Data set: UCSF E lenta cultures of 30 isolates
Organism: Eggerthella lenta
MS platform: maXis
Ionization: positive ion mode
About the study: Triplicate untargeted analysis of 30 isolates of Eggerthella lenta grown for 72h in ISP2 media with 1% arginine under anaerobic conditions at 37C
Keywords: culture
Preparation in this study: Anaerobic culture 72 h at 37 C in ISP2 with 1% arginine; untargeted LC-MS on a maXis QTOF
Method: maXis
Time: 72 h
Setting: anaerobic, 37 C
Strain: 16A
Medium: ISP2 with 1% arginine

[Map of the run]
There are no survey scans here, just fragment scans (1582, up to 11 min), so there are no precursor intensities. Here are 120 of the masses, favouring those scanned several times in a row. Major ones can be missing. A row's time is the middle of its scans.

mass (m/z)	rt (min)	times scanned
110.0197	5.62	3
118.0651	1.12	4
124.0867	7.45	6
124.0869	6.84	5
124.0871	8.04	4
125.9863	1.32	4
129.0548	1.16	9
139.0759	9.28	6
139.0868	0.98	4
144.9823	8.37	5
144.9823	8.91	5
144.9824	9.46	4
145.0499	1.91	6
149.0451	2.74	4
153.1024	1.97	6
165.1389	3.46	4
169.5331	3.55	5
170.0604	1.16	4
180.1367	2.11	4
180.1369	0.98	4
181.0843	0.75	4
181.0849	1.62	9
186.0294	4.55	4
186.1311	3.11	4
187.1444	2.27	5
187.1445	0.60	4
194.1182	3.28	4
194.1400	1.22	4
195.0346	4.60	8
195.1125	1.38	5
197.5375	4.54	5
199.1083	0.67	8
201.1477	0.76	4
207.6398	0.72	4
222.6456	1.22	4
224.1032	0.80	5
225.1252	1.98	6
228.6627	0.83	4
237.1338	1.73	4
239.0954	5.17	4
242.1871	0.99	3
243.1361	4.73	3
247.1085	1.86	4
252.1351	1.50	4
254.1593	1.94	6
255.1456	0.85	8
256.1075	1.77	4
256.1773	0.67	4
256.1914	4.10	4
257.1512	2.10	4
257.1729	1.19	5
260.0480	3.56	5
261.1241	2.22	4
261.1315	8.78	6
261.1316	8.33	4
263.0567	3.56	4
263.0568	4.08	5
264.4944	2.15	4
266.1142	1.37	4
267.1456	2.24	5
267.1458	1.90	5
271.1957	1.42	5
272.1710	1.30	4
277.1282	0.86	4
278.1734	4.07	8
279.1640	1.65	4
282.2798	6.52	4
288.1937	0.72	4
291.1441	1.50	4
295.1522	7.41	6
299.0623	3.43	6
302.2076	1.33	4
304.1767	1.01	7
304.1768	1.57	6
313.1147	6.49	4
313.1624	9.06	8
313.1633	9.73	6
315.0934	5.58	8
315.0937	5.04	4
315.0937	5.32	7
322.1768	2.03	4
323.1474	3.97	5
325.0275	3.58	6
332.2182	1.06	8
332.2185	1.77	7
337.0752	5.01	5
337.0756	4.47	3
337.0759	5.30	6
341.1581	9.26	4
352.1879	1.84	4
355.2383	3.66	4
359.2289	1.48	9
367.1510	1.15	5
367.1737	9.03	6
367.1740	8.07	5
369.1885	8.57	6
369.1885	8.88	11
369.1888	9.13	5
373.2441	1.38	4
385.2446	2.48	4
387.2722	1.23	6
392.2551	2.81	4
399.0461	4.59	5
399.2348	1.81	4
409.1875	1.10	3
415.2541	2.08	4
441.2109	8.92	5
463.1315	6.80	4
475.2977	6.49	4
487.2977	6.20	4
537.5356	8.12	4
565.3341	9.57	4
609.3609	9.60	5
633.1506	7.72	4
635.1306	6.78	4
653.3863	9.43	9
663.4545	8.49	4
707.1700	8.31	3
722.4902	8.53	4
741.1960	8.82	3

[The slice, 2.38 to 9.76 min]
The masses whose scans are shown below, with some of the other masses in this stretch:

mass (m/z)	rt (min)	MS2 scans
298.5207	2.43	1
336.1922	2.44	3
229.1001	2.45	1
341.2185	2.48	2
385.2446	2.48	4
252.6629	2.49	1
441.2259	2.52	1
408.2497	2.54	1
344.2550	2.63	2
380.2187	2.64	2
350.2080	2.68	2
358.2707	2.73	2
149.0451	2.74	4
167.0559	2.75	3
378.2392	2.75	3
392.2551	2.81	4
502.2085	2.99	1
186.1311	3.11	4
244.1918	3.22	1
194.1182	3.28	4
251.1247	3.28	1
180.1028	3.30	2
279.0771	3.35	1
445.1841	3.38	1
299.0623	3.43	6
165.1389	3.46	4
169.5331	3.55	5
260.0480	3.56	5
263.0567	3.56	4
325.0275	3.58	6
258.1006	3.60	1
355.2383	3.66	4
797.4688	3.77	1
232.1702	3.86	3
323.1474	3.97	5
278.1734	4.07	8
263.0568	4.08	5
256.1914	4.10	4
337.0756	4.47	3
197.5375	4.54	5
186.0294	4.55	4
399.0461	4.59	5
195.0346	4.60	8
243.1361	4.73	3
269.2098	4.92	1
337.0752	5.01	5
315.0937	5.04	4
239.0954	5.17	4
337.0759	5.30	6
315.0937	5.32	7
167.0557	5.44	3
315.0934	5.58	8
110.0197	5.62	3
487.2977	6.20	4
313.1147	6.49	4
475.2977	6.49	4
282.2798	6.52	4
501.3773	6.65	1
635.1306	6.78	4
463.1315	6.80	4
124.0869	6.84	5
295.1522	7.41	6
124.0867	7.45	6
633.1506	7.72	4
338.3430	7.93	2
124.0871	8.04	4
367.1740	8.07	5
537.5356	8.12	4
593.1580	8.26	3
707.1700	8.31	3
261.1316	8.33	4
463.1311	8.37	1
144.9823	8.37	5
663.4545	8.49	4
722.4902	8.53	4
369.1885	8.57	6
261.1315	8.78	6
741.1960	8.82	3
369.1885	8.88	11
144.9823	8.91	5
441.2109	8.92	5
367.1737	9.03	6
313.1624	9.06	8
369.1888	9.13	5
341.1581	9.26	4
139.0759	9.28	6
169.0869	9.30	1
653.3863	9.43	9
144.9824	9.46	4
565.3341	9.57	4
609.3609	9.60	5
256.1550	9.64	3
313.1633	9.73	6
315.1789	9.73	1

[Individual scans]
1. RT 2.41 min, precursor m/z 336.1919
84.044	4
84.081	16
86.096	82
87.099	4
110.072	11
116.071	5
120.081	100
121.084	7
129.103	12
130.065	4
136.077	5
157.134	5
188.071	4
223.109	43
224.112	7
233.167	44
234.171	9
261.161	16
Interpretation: [M+H]+ of C17H25N3O4; a weak lead is Leu-Phe-Gly, CC(C)CC(N)C(=O)NC(Cc1ccccc1)C(=O)NCC(=O)O or something close to it. Estimated probability 0.52.
Peaks:
  261.161 = C15H21N2O2+
  233.167 = C14H21N2O+
  223.109 = C11H15N2O3+
  157.134 = C8H17N2O+
  136.077 = C8H10NO+
  130.065 = C9H8N+
  129.103 = C6H13N2O+
  120.081 = C8H10N+
  116.071 = C5H10NO2+
  110.072 = C5H8N3+
  86.096 = C5H12N+
  84.081 = C5H10N+
Structure candidates for C17H25N3O4 [M+H]+, most likely first:
  0.38 Leu-Phe-Gly, CC(C)CC(N)C(=O)NC(Cc1ccccc1)C(=O)NCC(=O)O
  0.07 Ile-Phe-Gly, CCC(C)C(N)C(=O)NC(Cc1ccccc1)C(=O)NCC(=O)O
  0.55 none of these

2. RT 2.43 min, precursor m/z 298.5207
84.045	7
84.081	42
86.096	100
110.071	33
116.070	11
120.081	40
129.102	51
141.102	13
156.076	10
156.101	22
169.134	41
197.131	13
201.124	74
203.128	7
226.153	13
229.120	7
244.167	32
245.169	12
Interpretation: Small ions: 86.096 C5H12N+, 84.081 C5H10N+, 84.045 C4H6NO+. Possible markers: 86.096 (leucine or isoleucine immonium), 84.081 (lysine or pipecolate immonium).

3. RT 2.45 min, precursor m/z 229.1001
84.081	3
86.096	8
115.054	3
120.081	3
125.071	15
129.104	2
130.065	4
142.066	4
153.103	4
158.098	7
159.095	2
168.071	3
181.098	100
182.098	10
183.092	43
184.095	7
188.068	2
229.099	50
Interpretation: Tentative composition C10H17N2O2S+. This spectrum alone may not be enough to confirm it. Estimated probability 0.83.
Peaks:
  229.099 = C10H17N2O2S+ (precursor)
  181.098 = C9H13N2O2+
  153.103 = C8H13N2O+
  125.071 = C6H9N2O+
  86.096 = C5H12N+
Structure candidates for C10H16N2O2S [M+H]+, most likely first:
  0.16 cyclo(methionylpropyl), CSCCC1NC(=O)C2CCCN2C1=O
  0.84 none of these

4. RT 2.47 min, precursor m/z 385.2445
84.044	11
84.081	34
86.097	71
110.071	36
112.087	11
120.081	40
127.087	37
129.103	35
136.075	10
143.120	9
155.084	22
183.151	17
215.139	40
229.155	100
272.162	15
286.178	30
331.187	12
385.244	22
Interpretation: Tentative composition C18H33N4O5+. Estimated probability 0.58.
Peaks:
  385.244 = C18H33N4O5+ (precursor)
  286.178 = C13H24N3O4+
  229.155 = C11H21N2O3+
  215.139 = C10H19N2O3+
  136.075 = C8H10NO+
  129.103 = C6H13N2O+
  127.087 = C6H11N2O+
  120.081 = C8H10N+
  112.087 = C5H10N3+
  110.071 = C5H8N3+
  86.097 = C5H12N+
  84.081 = C5H10N+
  84.044 = C4H6NO+

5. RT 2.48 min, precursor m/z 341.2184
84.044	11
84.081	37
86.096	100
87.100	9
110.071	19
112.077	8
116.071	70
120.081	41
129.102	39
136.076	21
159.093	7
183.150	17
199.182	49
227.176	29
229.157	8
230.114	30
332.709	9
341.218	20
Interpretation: Tentative composition C16H29N4O4+. Another ion of the same compound would help confirm this. Estimated probability 0.81.
Peaks:
  341.218 = C16H29N4O4+ (precursor)
  230.114 = C9H16N3O4+
  227.176 = C12H23N2O2+
  183.150 = C10H19N2O+
  159.093 = C10H11N2+
  136.076 = C8H10NO+
  129.102 = C6H13N2O+
  120.081 = C8H10N+
  116.071 = C5H10NO2+
  110.071 = C5H8N3+
  86.096 = C5H12N+
  84.081 = C5H10N+
  84.044 = C4H6NO+

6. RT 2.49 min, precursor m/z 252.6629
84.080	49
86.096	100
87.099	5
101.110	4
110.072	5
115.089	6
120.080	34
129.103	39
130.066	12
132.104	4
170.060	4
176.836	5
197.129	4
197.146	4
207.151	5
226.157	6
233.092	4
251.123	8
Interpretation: No confident match or formula.

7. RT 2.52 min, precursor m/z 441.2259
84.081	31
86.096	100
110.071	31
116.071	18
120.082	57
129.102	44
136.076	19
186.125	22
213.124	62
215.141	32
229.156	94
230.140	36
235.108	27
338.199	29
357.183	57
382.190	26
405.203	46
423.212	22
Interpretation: Neutral losses: 2 H2O to 405.203. Small ions: 136.076 C8H10NO+, 120.082 C8H10N+, 116.071 C5H10NO2+, 86.096 C5H12N+, 84.081 C5H10N+. Possible markers: 136.076 (tyrosine immonium), 120.082 (phenylalanine immonium), 86.096 (leucine or isoleucine immonium).

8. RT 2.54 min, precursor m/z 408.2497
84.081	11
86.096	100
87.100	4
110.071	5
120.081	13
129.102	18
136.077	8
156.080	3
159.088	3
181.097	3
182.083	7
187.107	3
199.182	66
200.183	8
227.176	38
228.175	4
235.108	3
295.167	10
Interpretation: [M+H]+ of C21H33N3O5; probably Leu-Leu-Tyr, CC(C)CC(N)C(=O)NC(CC(C)C)C(=O)NC(Cc1ccc(O)cc1)C(=O)O or a near isomer. Estimated probability 0.88.
Peaks:
  295.167 = C15H23N2O4+
  227.176 = C12H23N2O2+
  199.182 = C11H23N2O+
  136.077 = C8H10NO+
  129.102 = C6H13N2O+
  120.081 = C8H10N+
  110.071 = C5H8N3+
  86.096 = C5H12N+
  84.081 = C5H10N+
Structure candidates for C21H33N3O5 [M+H]+, most likely first:
  0.07 Leu-Leu-Tyr, CC(C)CC(N)C(=O)NC(CC(C)C)C(=O)NC(Cc1ccc(O)cc1)C(=O)O
  0.05 Leu-Ile-Tyr, CCC(C)C(NC(=O)C(N)CC(C)C)C(=O)NC(Cc1ccc(O)cc1)C(=O)O
  0.03 Ile-Leu-Tyr, CCC(C)C(N)C(=O)NC(CC(C)C)C(=O)NC(Cc1ccc(O)cc1)C(=O)O
  0.85 none of these

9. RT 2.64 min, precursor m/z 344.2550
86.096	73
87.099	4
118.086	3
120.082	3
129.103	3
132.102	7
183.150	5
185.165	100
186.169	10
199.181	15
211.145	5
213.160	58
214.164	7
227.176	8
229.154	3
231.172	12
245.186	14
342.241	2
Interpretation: [M+H]+ of C17H33N3O4; a weak lead is Val-Leu-Ile, CCC(C)C(NC(=O)C(CC(C)C)NC(=O)C(N)C(C)C)C(=O)O or something close to it. Estimated probability 0.51. Likely class: Polypeptides.
Peaks:
  245.186 = C12H25N2O3+
  231.172 = C11H23N2O3+
  227.176 = C12H23N2O2+
  213.160 = C11H21N2O2+
  211.145 = C11H19N2O2+
  199.181 = C11H23N2O+
  185.165 = C10H21N2O+
  183.150 = C10H19N2O+
  132.102 = C6H14NO2+
  86.096 = C5H12N+

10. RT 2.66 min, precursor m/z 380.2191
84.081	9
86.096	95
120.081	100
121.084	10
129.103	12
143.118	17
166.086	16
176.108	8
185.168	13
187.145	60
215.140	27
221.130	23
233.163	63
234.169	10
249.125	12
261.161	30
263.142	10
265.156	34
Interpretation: [M+H]+ of C19H29N3O5; a weak lead is Leu-Thr-Phe, CC(C)CC(N)C(=O)NC(C(=O)NC(Cc1ccccc1)C(=O)O)C(C)O or something close to it. Estimated probability 0.52.
Peaks:
  265.156 = C14H21N2O3+
  263.142 = C17H17N3+•
  261.161 = C15H21N2O2+
  249.125 = C13H17N2O3+
  221.130 = C12H17N2O2+
  215.140 = C10H19N2O3+
  187.145 = C9H19N2O2+
  176.108 = C11H14NO+
  166.086 = C9H12NO2+
  143.118 = C7H15N2O+
  129.103 = C6H13N2O+
  120.081 = C8H10N+
  86.096 = C5H12N+
  84.081 = C5H10N+

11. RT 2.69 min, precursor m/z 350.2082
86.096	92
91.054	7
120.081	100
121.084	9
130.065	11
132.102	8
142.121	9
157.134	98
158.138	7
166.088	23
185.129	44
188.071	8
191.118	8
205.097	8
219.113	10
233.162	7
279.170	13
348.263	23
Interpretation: [M+H]+ of C18H27N3O4; a weak lead is Ala-Leu-Phe, CC(C)CC(NC(=O)C(C)N)C(=O)NC(Cc1ccccc1)C(=O)O or something close to it. Estimated probability 0.53.
Peaks:
  279.170 = C15H23N2O3+
  219.113 = C12H15N2O2+
  205.097 = C11H13N2O2+
  191.118 = C11H15N2O+
  188.071 = C11H10NO2+
  185.129 = C9H17N2O2+
  166.088 = C9H12NO2+
  157.134 = C8H17N2O+
  132.102 = C6H14NO2+
  130.065 = C9H8N+
  120.081 = C8H10N+
  91.054 = C7H7+
  86.096 = C5H12N+
Structure candidates for C18H27N3O4 [M+H]+, most likely first:
  0.40 Ala-Leu-Phe, CC(C)CC(NC(=O)C(C)N)C(=O)NC(Cc1ccccc1)C(=O)O
  0.04 Ala-Ile-Phe, CCC(C)C(NC(=O)C(C)N)C(=O)NC(Cc1ccccc1)C(=O)O
  0.03 Ala-Phe-Leu, CC(C)CC(NC(=O)C(Cc1ccccc1)NC(=O)C(C)N)C(=O)O
  0.53 none of these

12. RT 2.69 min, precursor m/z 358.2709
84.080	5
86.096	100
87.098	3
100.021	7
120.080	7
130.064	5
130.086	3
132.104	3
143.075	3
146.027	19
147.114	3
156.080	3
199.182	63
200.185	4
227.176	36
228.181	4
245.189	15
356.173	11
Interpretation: Likely formula C18H35N3O4 ([M+H]+, ion C18H36N3O4+). Estimated probability 0.94.
Peaks:
  245.189 = C15H23N3+•
  227.176 = C12H23N2O2+
  199.182 = C11H23N2O+
  120.080 = C8H10N+
  86.096 = C5H12N+
  84.080 = C5H10N+
Structure candidates for C18H35N3O4 [M+H]+, most likely first:
  0.15 Leu-leu-leu, CC(C)CC(N)C(=O)NC(CC(C)C)C(=O)NC(CC(C)C)C(=O)O
  0.04 Ile-Ile-Ile, CCC(C)C(N)C(=O)NC(C(=O)NC(C(=O)O)C(C)CC)C(C)CC
  0.81 none of these

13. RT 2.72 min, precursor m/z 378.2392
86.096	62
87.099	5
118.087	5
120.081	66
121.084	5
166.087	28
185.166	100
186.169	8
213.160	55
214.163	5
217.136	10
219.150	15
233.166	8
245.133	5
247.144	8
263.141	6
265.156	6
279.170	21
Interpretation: [M+H]+ of C20H31N3O4; a weak lead is Val-Leu-Phe, CC(C)CC(NC(=O)C(N)C(C)C)C(=O)NC(Cc1ccccc1)C(=O)O or something close to it. Estimated probability 0.51.
Peaks:
  279.170 = C15H23N2O3+
  265.156 = C14H21N2O3+
  263.141 = C14H19N2O3+
  247.144 = C14H19N2O2+
  245.133 = C19H17+
  233.166 = C14H21N2O+
  219.150 = C13H19N2O+
  213.160 = C11H21N2O2+
  185.166 = C10H21N2O+
  166.087 = C9H12NO2+
  120.081 = C8H10N+
  118.087 = C5H12NO2+
  86.096 = C5H12N+

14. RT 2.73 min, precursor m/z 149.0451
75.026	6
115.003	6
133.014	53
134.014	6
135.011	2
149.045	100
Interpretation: Likely formula C6H12S2 ([M+H]+, ion C6H13S2+). This scan alone may not settle the call. Estimated probability 0.73.
Peaks:
  149.045 = C6H13S2+ (precursor)
  133.014 = C5H9S2+
  75.026 = C3H7S+
Structure candidates for C6H12S2 [M+H]+, most likely first:
  0.22 2,2-dimethyl-1,3-dithiane, CC1(C)SCCCS1
  0.06 Allyl propyl disulfide, C=CCSSCCC
  0.03 1-Propenyl propyl disulfide, CC=CSSCCC
  0.69 none of these

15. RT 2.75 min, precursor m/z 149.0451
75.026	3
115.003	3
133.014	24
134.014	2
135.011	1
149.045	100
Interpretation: Likely formula C6H12S2 ([M+H]+, ion C6H13S2+). This scan alone may not settle the call. Estimated probability 0.73.
Peaks:
  149.045 = C6H13S2+ (precursor)
  133.014 = C5H9S2+
  75.026 = C3H7S+
Structure candidates for C6H12S2 [M+H]+, most likely first:
  0.22 2,2-dimethyl-1,3-dithiane, CC1(C)SCCCS1
  0.06 Allyl propyl disulfide, C=CCSSCCC
  0.03 1-Propenyl propyl disulfide, CC=CSSCCC
  0.69 none of these

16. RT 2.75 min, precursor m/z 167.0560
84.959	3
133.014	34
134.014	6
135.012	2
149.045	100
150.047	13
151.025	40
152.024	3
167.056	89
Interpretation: Tentative composition C5H11O6+. Another ion of the same compound would help confirm this. Estimated probability 0.89.
Peaks:
  167.056 = C5H11O6+ (precursor)
  151.025 = C4H7O6+
  149.045 = C5H9O5+
  133.014 = C4H5O5+

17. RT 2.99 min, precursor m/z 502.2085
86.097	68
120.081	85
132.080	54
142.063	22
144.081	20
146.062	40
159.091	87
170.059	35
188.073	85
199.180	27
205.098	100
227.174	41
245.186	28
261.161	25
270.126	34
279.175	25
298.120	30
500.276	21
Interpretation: Likely formula C27H27N5O5 ([M+H]+, ion C27H28N5O5+). Estimated probability 0.95.
Peaks:
  298.120 = C16H16N3O3+
  279.175 = C20H23O+
  270.126 = C17H18O3+•
  261.161 = C15H21N2O2+
  205.098 = C11H13N2O2+
  170.059 = C9H6N4+•
  159.091 = C10H11N2+
  144.081 = C10H10N+
  132.080 = C9H10N+
  120.081 = C8H10N+
  86.097 = C5H12N+
Structure candidates for C27H27N5O5 [M+H]+, most likely first:
  0.14 O=C1CCC(C(=O)NC(Cc2c[nH]c3ccccc23)C(=O)NC(Cc2c[nH]c3ccccc23)C(=O)O)N1 (in silico)
  0.86 none of these

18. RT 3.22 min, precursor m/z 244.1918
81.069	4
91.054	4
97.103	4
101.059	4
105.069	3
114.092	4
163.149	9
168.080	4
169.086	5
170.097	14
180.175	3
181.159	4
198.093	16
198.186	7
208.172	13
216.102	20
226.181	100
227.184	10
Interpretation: Likely formula C13H25NO3 ([M+H]+, ion C13H26NO3+). Estimated probability 0.91.
Peaks:
  226.181 = C13H24NO2+
  198.186 = C12H24NO+
  181.159 = C12H21O+
  163.149 = C12H19+
  101.059 = C5H9O2+

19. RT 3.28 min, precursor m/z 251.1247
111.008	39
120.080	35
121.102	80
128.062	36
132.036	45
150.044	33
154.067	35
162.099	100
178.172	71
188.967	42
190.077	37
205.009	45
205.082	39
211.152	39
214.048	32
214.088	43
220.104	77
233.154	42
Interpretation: Neutral losses: C2H6O to 205.082. Small ions: 121.102 C9H13+.

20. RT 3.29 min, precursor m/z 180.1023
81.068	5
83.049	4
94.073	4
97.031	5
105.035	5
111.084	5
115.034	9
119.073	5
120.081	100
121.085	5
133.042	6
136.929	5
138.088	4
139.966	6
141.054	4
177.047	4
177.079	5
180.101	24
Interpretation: Likely formula C10H13NO2 ([M+H]+, ion C10H14NO2+). Estimated probability 0.94.
Peaks:
  180.101 = C10H14NO2+ (precursor)
  120.081 = C8H10N+
  83.049 = C5H7O+
Structure candidates, most likely first:
  0.25 Methyl l-phenylalaninate, COC(=O)C(N)Cc1ccccc1 as [M+H]+
  0.03 7-acetylretronecine, CC(=O)OC1CCN2CC=C(CO)C12 as [M+H-H2O]+
  0.72 none of these

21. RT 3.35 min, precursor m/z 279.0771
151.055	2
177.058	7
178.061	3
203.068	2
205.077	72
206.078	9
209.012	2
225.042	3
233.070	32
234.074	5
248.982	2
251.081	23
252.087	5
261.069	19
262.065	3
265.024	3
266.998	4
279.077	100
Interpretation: Likely formula C16H10N2O3 ([M+H]+, ion C16H11N2O3+). Estimated probability 0.95.
Peaks:
  279.077 = C16H11N2O3+ (precursor)
  251.081 = C15H11N2O2+
  233.070 = C15H9N2O+
  205.077 = C14H9N2+
Structure candidates for C16H10N2O3 [M+H]+, most likely first:
  0.16 1-(furan-3-yl)-9H-pyrido[3,4-b]indole-3-carboxylic acid, O=C(O)c1cc2c([nH]c3ccccc32)c(-c2ccoc2)n1
  0.15 Dehydroxymethylflazine, O=C(O)c1cc2c([nH]c3ccccc32)c(-c2ccco2)n1
  0.69 none of these

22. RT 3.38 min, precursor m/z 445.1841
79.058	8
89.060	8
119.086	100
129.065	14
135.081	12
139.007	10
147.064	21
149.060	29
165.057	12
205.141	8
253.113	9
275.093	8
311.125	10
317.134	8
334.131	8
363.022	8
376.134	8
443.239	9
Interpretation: Tentative composition C22H30NaO8+. Estimated probability 0.81.
Peaks:
  311.125 = C17H20NaO4+
  275.093 = C15H15O5+
  149.060 = C9H9O2+
  135.081 = C9H11O+
  119.086 = C9H11+
  89.060 = C4H9O2+

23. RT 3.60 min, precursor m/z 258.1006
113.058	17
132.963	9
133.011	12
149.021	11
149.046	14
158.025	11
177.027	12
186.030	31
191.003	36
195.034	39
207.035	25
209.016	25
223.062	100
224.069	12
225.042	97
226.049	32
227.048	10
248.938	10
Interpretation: Likely siloxane background ion. Estimated probability 0.95.

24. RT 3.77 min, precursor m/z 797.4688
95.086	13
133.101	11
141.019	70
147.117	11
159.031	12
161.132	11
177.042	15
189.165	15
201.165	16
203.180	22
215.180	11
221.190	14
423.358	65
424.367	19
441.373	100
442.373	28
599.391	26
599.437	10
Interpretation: Ion formula C42H69O14+; adduct and structure open. Estimated probability 0.98.
Peaks:
  599.437 = C30H63O11+
  441.373 = C30H49O2+
  221.190 = C15H25O+
  215.180 = C16H23+
  203.180 = C15H23+
  201.165 = C15H21+
  189.165 = C14H21+
  147.117 = C11H15+
  141.019 = C6H5O4+
  133.101 = C10H13+
  95.086 = C7H11+
Structure candidates for C42H68O14 [M+H]+, most likely first:
  0.10 Soyasaponin III, CC1(C)CC(O)C2(C)CCC3(C)C(=CCC4C5(C)CCC(OC6OC(C(=O)O)C(O)C(O)C6OC6OC(CO)C(O)C(O)C6O)C(C)(CO)C5CCC43C)C2C1
  0.06 CC1(C)CCC2(CO)C(O)CC3(C)C(=CCC4C5(C)CCC(OC6OC(C(=O)O)C(O)C(OC7OC(CO)C(O)C(O)C7O)C6O)C(C)(C)C5CCC43C)C2C1
  0.84 none of these

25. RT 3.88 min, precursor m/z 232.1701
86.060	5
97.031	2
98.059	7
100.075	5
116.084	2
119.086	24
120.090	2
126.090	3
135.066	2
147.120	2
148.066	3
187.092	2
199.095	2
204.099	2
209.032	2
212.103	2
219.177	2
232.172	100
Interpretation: Ion formula C15H22NO+; adduct and structure open. Estimated probability 0.96.
Peaks:
  232.172 = C15H22NO+ (precursor)
  119.086 = C9H11+
  86.060 = C4H8NO+

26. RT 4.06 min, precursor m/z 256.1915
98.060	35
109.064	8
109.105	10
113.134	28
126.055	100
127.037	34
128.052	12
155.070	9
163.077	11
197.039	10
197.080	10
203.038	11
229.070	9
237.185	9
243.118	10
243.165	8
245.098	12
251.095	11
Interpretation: Ion formula C14H26NO3+; adduct and structure open. Estimated probability 0.94.
Peaks:
  155.070 = C8H11O3+
  126.055 = C6H8NO2+
  98.060 = C5H8NO+

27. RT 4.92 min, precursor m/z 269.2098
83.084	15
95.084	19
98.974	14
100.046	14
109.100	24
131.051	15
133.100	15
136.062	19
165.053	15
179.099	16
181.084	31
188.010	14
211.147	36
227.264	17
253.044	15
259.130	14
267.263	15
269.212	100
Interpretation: No annotation.

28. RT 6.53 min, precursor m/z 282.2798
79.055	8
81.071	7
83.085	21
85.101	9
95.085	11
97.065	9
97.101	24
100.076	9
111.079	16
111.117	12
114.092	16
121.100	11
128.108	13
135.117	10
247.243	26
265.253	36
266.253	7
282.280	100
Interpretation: Tentative: FA 18:1 amide (C18H35NO, [M+H]+).
Peaks:
  282.280 = C18H36NO+ (precursor)
  265.253 = C18H33O+
  247.243 = C18H31+
  135.117 = C10H15+
  128.108 = C7H14NO+
  114.092 = C6H12NO+
  111.117 = C8H15+
  100.076 = C5H10NO+
  97.101 = C7H13+
  97.065 = C6H9O+
  95.085 = C7H11+
  85.101 = C6H13+
  83.085 = C6H11+
  81.071 = C6H9+

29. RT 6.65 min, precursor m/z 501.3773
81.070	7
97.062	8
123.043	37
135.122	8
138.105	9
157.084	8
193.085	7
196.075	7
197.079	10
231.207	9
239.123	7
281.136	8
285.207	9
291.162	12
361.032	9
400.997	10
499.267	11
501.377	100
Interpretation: Small ions: 81.070 C6H9+.

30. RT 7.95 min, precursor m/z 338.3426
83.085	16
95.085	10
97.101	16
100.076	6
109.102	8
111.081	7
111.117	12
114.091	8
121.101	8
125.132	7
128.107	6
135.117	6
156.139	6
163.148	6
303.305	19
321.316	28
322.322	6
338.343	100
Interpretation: [M+H]+ of FA 22:1 amide, C22H43NO; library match, given at the level the spectrum supports.
Peaks:
  338.343 = C22H44NO+ (precursor)
  321.316 = C22H41O+
  303.305 = C22H39+
  163.148 = C12H19+
  156.139 = C9H18NO+
  135.117 = C10H15+
  128.107 = C7H14NO+
  125.132 = C9H17+
  121.101 = C9H13+
  114.091 = C6H12NO+
  111.117 = C8H15+
  111.081 = C7H11O+
  109.102 = C8H13+
  100.076 = C5H10NO+
  97.101 = C7H13+
  95.085 = C7H11+
  83.085 = C6H11+

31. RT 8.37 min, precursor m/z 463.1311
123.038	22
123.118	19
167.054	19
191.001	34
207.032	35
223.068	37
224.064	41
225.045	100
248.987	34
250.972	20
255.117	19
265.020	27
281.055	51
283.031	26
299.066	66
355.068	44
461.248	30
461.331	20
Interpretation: Likely siloxane background ion. Estimated probability 1.00.

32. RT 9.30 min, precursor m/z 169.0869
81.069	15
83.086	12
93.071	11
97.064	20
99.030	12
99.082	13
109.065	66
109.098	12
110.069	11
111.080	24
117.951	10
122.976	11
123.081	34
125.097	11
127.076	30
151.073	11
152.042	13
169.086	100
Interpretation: Ion formula C9H13O3+; adduct and structure open. Estimated probability 0.98.
Peaks:
  169.086 = C9H13O3+ (precursor)
  127.076 = C7H11O2+
  125.097 = C8H13O+
  123.081 = C8H11O+
  111.080 = C7H11O+
  109.065 = C7H9O+
  99.082 = C6H11O+
  97.064 = C6H9O+
  83.086 = C6H11+
  81.069 = C6H9+

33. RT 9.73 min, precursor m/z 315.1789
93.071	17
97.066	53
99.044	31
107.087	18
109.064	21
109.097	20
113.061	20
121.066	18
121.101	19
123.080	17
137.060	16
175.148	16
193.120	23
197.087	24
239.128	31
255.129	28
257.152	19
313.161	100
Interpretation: Small ions: 121.101 C9H13+, 107.087 C8H11+, 97.066 C6H9O+, 93.071 C7H9+.

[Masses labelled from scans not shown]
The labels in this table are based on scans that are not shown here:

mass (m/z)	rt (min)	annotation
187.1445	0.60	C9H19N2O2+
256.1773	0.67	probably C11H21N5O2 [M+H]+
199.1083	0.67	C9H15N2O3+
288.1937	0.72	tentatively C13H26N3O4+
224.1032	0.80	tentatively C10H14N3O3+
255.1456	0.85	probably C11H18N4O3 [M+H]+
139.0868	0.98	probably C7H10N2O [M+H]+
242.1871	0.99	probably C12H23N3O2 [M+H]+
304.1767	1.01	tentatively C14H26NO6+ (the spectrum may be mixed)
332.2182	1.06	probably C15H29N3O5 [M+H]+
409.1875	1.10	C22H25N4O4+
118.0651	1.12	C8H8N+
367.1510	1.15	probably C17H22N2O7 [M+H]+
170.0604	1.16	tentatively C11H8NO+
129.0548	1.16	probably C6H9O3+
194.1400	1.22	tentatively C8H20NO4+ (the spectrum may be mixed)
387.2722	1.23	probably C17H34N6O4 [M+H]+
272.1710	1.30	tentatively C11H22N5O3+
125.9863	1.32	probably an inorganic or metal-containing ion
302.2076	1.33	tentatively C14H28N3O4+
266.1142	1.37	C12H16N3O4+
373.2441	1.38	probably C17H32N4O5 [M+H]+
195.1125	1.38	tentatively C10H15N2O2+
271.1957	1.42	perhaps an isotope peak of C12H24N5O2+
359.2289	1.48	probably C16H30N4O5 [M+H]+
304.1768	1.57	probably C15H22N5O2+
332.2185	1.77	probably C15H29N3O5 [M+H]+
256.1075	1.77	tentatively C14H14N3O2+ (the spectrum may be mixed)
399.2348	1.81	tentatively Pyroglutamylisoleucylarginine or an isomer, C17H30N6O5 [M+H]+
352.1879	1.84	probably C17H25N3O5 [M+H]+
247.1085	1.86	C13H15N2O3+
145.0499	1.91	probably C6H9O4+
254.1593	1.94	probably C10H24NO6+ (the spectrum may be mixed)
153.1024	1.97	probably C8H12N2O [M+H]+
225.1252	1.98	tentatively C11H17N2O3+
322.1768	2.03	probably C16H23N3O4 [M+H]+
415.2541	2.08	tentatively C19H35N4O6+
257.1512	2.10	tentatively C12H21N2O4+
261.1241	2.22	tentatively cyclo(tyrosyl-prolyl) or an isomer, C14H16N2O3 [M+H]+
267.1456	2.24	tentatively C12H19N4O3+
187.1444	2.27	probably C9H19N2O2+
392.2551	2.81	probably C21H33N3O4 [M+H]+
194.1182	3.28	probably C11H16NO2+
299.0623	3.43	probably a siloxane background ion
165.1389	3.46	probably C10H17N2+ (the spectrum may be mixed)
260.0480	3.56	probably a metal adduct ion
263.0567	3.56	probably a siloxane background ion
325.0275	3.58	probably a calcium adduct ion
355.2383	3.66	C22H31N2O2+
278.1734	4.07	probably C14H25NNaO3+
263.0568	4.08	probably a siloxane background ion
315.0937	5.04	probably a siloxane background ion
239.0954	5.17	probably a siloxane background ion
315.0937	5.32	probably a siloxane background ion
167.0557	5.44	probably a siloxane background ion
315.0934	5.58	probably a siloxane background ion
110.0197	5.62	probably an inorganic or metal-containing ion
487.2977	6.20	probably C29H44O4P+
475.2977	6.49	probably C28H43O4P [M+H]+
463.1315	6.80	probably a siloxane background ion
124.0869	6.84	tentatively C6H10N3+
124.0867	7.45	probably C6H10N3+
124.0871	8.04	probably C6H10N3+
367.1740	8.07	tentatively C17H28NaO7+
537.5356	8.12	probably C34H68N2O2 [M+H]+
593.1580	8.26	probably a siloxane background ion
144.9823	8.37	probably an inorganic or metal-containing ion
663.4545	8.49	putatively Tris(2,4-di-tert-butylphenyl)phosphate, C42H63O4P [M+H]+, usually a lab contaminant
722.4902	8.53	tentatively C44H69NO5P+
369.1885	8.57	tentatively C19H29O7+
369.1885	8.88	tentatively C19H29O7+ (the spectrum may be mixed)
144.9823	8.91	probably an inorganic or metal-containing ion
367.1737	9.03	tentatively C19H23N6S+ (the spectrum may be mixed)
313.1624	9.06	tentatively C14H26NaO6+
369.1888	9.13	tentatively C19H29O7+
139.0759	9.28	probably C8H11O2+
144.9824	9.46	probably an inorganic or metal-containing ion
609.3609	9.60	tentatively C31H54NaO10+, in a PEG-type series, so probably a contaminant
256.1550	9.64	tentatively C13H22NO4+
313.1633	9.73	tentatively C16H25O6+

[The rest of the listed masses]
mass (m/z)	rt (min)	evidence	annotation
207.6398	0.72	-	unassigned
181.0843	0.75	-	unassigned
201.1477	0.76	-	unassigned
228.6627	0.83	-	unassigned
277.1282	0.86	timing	probably [M+Na]+ of the molecule that gives 255.1456 (C11H18N4O3)
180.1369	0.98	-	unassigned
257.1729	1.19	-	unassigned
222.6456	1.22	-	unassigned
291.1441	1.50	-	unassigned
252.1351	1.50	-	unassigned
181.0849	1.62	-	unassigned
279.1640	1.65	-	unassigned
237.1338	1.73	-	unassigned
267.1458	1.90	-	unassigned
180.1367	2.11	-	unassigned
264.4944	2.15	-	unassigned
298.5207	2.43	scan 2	unassigned
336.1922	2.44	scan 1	tentatively Leu-Phe-Gly or an isomer, C17H25N3O4 [M+H]+
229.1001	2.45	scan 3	tentatively C10H17N2O2S+
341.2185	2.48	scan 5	tentatively C16H29N4O4+
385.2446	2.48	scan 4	tentatively C18H33N4O5+
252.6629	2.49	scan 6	unassigned
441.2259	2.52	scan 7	unassigned
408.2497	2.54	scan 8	likely Leu-Leu-Tyr or an isomer, C21H33N3O5 [M+H]+
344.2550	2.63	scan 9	tentatively Val-Leu-Ile or an isomer, C17H33N3O4 [M+H]+
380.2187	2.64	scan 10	tentatively Leu-Thr-Phe or an isomer, C19H29N3O5 [M+H]+
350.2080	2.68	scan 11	tentatively Ala-Leu-Phe or an isomer, C18H27N3O4 [M+H]+
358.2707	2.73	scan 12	probably C18H35N3O4 [M+H]+
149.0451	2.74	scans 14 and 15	probably C6H12S2 [M+H]+
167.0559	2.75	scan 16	tentatively C5H11O6+
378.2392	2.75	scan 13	tentatively Val-Leu-Phe or an isomer, C20H31N3O4 [M+H]+
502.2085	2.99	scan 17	probably C27H27N5O5 [M+H]+
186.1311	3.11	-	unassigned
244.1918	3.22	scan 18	probably C13H25NO3 [M+H]+
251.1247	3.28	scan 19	unassigned
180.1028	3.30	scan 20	probably C10H13NO2 [M+H]+
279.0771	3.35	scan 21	probably C16H10N2O3 [M+H]+
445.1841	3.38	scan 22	tentatively C22H30NaO8+
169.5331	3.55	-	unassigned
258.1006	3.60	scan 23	probably a siloxane background ion
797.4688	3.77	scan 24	C42H69O14+
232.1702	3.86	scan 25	C15H22NO+
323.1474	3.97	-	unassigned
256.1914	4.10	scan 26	C14H26NO3+
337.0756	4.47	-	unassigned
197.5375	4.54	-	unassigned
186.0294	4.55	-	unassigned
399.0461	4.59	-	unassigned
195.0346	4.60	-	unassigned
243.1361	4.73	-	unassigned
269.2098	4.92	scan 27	unassigned
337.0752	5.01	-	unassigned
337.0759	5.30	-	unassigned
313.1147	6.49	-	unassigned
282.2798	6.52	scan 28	tentatively FA 18:1 amide or an isomer, C18H35NO [M+H]+, usually a lab contaminant
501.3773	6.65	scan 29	unassigned
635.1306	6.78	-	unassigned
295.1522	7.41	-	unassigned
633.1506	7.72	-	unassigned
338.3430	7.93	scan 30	putatively FA 22:1 amide, C22H43NO [M+H]+, usually a lab contaminant
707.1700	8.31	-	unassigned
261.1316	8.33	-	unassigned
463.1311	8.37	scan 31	probably a siloxane background ion
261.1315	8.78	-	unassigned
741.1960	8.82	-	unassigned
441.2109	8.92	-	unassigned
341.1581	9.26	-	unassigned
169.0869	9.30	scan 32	C9H13O3+
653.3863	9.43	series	likely a PEG-type polymer or detergent, one of a series with steps of C2H4O
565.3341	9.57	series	likely a PEG-type polymer or detergent, one of a series with steps of C2H4O
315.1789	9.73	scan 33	unassigned

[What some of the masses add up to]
- At 0.85 min, 2 masses probably come from one molecule, C11H18N4O3: 255.1456 [M+H]+ and 277.1282 [M+Na]+.